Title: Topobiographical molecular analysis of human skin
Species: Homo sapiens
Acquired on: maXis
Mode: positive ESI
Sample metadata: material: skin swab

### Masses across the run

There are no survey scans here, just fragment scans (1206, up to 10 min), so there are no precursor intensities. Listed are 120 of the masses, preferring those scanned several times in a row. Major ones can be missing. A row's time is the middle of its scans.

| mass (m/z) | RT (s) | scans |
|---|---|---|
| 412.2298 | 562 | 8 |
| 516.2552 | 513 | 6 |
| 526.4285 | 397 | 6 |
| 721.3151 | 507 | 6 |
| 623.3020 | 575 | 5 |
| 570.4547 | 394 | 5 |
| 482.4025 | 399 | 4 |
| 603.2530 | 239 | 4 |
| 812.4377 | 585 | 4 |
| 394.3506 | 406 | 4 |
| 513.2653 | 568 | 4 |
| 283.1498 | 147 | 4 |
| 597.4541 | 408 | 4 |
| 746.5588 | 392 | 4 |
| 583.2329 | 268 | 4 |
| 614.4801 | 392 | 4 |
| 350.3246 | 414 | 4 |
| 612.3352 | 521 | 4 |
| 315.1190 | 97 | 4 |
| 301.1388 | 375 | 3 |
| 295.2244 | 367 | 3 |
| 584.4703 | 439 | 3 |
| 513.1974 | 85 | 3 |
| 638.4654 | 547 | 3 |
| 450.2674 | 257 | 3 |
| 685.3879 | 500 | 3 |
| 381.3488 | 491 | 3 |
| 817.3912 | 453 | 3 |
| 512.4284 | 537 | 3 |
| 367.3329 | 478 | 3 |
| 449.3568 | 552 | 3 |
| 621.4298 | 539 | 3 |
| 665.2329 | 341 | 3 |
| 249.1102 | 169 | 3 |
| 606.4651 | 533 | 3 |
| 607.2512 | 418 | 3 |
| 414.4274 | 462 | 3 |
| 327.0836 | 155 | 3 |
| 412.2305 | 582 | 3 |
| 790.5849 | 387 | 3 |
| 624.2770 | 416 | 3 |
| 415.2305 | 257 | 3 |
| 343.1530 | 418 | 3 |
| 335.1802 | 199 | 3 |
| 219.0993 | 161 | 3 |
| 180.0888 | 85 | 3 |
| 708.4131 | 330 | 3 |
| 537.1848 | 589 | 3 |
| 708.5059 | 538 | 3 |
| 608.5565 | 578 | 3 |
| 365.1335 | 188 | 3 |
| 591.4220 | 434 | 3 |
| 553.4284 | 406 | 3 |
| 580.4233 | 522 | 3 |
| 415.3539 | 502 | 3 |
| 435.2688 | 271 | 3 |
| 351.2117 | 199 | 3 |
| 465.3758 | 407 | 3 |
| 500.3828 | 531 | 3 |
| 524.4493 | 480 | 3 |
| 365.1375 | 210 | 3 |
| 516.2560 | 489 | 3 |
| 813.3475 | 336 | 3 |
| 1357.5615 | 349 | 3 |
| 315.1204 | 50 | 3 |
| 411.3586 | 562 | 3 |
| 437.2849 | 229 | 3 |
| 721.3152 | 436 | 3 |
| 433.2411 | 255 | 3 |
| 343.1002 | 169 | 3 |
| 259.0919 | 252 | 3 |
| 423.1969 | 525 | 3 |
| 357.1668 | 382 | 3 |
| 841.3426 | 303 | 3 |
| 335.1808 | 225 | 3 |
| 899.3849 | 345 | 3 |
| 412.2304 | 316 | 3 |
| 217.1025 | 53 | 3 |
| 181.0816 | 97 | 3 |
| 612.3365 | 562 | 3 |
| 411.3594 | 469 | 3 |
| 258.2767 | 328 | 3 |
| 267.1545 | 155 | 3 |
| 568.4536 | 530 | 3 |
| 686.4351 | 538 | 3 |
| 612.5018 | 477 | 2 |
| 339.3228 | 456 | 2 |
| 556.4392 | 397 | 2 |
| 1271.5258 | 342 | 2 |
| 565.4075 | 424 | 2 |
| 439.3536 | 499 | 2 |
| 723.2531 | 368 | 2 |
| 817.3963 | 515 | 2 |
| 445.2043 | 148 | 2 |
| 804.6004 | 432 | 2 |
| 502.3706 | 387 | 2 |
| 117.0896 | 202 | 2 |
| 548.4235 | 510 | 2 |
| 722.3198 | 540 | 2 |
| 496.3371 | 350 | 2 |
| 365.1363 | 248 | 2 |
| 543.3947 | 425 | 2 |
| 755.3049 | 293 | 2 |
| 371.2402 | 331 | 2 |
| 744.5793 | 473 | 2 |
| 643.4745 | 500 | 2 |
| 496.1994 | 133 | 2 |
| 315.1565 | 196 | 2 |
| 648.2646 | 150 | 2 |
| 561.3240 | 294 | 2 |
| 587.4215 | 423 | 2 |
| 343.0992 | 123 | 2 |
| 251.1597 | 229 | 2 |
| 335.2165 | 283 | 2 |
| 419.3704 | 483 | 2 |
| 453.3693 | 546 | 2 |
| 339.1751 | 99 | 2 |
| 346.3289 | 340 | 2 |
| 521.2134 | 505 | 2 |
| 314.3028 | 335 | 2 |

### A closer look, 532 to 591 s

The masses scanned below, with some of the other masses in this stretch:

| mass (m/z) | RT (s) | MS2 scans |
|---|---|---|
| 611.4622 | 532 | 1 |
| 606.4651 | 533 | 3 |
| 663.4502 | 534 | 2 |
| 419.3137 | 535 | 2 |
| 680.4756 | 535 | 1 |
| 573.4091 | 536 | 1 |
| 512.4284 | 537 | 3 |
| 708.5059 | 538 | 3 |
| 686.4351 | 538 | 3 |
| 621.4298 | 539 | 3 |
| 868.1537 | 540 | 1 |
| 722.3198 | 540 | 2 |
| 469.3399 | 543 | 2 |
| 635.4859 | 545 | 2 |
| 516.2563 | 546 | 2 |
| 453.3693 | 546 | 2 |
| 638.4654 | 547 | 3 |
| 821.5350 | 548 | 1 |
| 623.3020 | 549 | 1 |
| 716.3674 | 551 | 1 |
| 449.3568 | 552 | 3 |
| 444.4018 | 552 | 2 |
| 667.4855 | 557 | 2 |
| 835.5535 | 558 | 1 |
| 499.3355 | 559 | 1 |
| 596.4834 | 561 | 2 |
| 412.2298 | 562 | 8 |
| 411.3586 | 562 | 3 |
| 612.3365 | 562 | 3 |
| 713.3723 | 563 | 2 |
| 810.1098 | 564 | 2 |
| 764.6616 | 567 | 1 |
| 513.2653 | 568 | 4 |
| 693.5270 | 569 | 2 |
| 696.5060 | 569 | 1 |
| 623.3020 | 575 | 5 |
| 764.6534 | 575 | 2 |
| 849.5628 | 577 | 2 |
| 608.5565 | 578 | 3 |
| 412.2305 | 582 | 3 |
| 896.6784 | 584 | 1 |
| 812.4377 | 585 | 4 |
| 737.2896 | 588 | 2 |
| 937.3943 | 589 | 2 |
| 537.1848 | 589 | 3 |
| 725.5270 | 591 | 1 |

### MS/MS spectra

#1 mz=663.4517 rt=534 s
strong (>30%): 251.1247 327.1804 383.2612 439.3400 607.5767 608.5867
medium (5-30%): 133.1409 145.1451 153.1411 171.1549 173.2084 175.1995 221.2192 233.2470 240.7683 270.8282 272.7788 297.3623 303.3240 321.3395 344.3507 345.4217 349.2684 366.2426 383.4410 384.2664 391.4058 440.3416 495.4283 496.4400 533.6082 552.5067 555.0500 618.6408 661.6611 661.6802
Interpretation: Ion formula probably C42H64O4P+. This scan alone may not settle the call.

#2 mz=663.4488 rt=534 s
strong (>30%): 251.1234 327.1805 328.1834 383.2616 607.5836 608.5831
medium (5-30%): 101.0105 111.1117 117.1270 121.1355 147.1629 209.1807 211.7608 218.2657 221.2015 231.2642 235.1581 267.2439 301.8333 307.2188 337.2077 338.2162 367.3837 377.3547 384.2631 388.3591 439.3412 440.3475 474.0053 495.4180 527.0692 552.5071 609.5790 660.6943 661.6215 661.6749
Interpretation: Ion formula probably C42H64O4P+. This scan alone may not settle the call.

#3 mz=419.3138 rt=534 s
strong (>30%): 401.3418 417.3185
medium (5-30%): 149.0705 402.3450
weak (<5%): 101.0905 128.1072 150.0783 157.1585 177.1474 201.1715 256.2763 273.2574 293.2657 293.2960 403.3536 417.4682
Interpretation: Ion formula probably C26H43O4+. This scan alone may not settle the call. Some main peaks are unassigned, so the spectrum may be mixed.

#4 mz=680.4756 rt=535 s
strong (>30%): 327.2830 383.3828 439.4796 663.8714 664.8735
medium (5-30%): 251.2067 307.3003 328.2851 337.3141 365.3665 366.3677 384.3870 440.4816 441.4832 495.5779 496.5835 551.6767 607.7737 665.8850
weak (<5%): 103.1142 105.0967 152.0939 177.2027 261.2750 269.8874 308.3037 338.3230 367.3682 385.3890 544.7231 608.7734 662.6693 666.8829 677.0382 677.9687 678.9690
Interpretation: Ion formula probably C42H67NO4P+. This scan alone may not settle the call. Some main peaks are unassigned, so the spectrum may be mixed.

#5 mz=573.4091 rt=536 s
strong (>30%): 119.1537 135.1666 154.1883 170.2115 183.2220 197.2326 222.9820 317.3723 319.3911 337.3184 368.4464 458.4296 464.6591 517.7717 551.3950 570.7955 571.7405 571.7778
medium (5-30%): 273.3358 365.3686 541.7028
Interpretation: Ion formula probably C33H58NaO6+. Another ion of the same compound would help confirm this.

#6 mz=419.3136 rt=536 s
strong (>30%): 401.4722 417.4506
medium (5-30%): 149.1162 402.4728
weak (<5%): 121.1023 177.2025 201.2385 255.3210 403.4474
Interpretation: Ion formula probably C26H43O4+. This scan alone may not settle the call. Some main peaks are unassigned, so the spectrum may be mixed.

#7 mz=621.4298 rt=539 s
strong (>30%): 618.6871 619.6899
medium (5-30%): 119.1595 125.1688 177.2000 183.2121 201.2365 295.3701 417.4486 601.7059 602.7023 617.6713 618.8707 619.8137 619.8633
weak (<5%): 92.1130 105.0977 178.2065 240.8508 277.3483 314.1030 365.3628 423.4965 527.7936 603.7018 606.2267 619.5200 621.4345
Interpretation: Ion formula C34H62NaO8+; adduct and structure open. Another ion of the same compound would help confirm this.

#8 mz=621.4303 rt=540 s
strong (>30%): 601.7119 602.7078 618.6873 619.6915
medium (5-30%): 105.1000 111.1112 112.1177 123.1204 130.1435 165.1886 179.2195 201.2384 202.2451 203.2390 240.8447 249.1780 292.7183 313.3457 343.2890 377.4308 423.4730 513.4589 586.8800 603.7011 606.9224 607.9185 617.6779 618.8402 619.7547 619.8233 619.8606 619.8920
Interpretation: Ion formula probably C34H62NaO8+. Another ion of the same compound would help confirm this.

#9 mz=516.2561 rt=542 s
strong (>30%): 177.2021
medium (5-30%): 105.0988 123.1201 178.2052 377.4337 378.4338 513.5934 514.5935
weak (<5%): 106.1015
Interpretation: Ion formula probably C28H38NO8+. This scan alone may not settle the call. Some main peaks are unassigned, so the spectrum may be mixed.

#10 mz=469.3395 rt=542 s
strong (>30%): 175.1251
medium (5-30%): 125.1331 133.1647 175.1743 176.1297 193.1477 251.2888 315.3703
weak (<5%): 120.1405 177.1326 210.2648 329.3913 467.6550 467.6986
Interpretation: Ion C27H50O4P+, likely [M+H]+ of C27H49O4P; structure open. This scan alone may not settle the call.
Ranked candidates for C27H49O4P [M+H]+: CC(C)CCCCCCCCOP(=O)(OCCCCCCCC(C)C)Oc1ccccc1 (in silico): 0.08; CCCCCCCCCCCOP(=O)(OCCCCCCCCCC)Oc1ccccc1 (in silico): 0.04; not listed: 0.88
Fragment ions: 125.1331 C9H17+

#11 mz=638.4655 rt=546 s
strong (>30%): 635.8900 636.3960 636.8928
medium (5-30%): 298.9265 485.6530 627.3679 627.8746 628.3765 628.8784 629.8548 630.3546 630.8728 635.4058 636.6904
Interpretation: Ion formula probably C34H65NNaO8+. Another ion of the same compound would help confirm this. Some main peaks are unassigned, so the spectrum may be mixed.

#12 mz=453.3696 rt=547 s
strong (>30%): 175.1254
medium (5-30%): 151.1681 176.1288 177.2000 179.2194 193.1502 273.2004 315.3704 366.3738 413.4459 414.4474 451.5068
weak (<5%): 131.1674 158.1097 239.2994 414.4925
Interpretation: Ion formula probably C31H49O2+. This scan alone may not settle the call. Some main peaks are unassigned, so the spectrum may be mixed.

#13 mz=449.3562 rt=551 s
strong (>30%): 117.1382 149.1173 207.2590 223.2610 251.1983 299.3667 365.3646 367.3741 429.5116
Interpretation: Ion formula C26H50NaO4+; adduct and structure open. Another ion of the same compound would help confirm this.

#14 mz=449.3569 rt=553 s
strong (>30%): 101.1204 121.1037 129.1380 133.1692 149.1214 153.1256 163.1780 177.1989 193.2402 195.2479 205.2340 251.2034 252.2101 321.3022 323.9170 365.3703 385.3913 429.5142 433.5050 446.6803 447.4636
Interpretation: Ion formula C26H50NaO4+; adduct and structure open. Another ion of the same compound would help confirm this. Some main peaks are unassigned, so the spectrum may be mixed.

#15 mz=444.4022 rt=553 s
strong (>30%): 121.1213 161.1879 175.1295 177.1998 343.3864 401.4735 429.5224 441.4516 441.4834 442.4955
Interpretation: Ion formula C26H54NO4+; adduct and structure open. This scan alone may not settle the call. Some main peaks are unassigned, so the spectrum may be mixed.

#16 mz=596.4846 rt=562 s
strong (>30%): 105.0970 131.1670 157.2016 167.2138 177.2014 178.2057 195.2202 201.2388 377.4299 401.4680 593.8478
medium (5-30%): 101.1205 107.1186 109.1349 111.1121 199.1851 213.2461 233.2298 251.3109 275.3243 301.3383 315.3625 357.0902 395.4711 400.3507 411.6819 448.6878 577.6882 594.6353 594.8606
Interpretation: Ion formula probably C35H66NO6+. This scan alone may not settle the call. Some main peaks are unassigned, so the spectrum may be mixed.

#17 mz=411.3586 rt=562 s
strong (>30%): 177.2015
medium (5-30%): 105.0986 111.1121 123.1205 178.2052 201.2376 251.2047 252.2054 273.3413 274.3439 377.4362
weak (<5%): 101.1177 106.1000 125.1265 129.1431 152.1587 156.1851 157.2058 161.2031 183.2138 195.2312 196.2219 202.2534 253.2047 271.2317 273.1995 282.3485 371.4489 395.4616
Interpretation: Ion formula probably C29H47O+. Possibly formed in the source. Some main peaks are unassigned, so the spectrum may be mixed.

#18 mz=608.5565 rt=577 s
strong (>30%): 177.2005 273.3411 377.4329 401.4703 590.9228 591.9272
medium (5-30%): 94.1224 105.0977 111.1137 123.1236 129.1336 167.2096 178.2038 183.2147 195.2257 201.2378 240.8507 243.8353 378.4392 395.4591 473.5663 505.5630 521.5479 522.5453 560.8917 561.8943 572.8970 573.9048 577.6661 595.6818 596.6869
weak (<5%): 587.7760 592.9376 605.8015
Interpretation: Ion formula probably C38H74NO4+. This scan alone may not settle the call. Some main peaks are unassigned, so the spectrum may be mixed.

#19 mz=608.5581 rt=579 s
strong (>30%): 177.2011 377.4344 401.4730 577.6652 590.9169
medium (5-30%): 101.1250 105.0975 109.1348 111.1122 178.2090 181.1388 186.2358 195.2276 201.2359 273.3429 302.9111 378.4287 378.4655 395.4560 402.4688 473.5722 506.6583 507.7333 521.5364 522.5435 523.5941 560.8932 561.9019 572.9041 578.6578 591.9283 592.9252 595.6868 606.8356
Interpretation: Ion formula probably C38H74NO4+. This scan alone may not settle the call. Some main peaks are unassigned, so the spectrum may be mixed.

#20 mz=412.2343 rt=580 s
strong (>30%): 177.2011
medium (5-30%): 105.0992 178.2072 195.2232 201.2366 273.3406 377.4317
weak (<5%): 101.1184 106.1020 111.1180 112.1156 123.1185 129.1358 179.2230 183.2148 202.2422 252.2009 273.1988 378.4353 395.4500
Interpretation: Ion formula probably C21H34NO7+. This scan alone may not settle the call. Some main peaks are unassigned, so the spectrum may be mixed.

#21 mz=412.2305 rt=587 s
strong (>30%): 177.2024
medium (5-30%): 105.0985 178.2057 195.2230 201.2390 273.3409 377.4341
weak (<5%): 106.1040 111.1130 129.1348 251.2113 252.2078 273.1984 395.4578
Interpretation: Ion formula probably C21H34NO7+. This scan alone may not settle the call. Some main peaks are unassigned, so the spectrum may be mixed.

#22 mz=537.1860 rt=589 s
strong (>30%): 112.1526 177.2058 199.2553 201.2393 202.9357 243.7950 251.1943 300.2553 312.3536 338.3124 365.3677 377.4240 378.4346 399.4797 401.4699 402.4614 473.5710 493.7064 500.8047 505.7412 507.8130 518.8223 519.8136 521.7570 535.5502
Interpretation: Ion formula probably C28H34KO8+. Another ion of the same compound would help confirm this.

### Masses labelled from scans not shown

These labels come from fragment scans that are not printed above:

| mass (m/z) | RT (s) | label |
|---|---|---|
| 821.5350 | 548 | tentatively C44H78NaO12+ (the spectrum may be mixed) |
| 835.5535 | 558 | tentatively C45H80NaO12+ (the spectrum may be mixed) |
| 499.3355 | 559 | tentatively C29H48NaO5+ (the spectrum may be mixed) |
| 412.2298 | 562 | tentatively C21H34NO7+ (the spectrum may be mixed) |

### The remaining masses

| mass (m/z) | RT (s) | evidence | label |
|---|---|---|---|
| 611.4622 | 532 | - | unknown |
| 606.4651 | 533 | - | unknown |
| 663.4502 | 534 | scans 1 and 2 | tentatively C42H64O4P+ |
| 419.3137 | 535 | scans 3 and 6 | tentatively C26H43O4+ (the spectrum may be mixed) |
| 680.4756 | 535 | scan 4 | tentatively C42H67NO4P+ (the spectrum may be mixed) |
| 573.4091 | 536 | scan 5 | tentatively C33H58NaO6+ |
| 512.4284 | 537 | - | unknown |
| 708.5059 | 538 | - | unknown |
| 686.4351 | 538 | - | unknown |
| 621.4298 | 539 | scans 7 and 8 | probably C34H62NaO8+ |
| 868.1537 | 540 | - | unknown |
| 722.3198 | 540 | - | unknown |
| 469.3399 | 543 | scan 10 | probably C27H49O4P [M+H]+ |
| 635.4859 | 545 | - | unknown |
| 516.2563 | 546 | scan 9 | tentatively C28H38NO8+ (the spectrum may be mixed) |
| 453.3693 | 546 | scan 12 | tentatively C31H49O2+ (the spectrum may be mixed) |
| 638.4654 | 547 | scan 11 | tentatively C34H65NNaO8+ (the spectrum may be mixed) |
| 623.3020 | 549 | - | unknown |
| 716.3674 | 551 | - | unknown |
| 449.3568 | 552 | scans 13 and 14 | probably C26H50NaO4+ |
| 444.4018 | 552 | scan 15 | probably C26H54NO4+ (the spectrum may be mixed) |
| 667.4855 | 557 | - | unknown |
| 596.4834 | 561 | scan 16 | tentatively C35H66NO6+ (the spectrum may be mixed) |
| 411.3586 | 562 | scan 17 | tentatively C29H47O+ (the spectrum may be mixed) |
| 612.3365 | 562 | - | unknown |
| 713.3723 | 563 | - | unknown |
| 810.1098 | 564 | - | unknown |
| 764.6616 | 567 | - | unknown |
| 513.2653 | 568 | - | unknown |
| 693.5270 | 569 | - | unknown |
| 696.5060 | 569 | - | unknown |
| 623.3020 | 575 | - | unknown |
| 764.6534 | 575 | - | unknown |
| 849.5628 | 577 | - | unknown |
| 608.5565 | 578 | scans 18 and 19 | tentatively C38H74NO4+ (the spectrum may be mixed) |
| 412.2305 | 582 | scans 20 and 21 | tentatively C21H34NO7+ (the spectrum may be mixed) |
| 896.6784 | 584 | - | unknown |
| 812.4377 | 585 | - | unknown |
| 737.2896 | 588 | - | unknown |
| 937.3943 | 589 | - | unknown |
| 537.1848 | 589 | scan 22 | tentatively C28H34KO8+ |
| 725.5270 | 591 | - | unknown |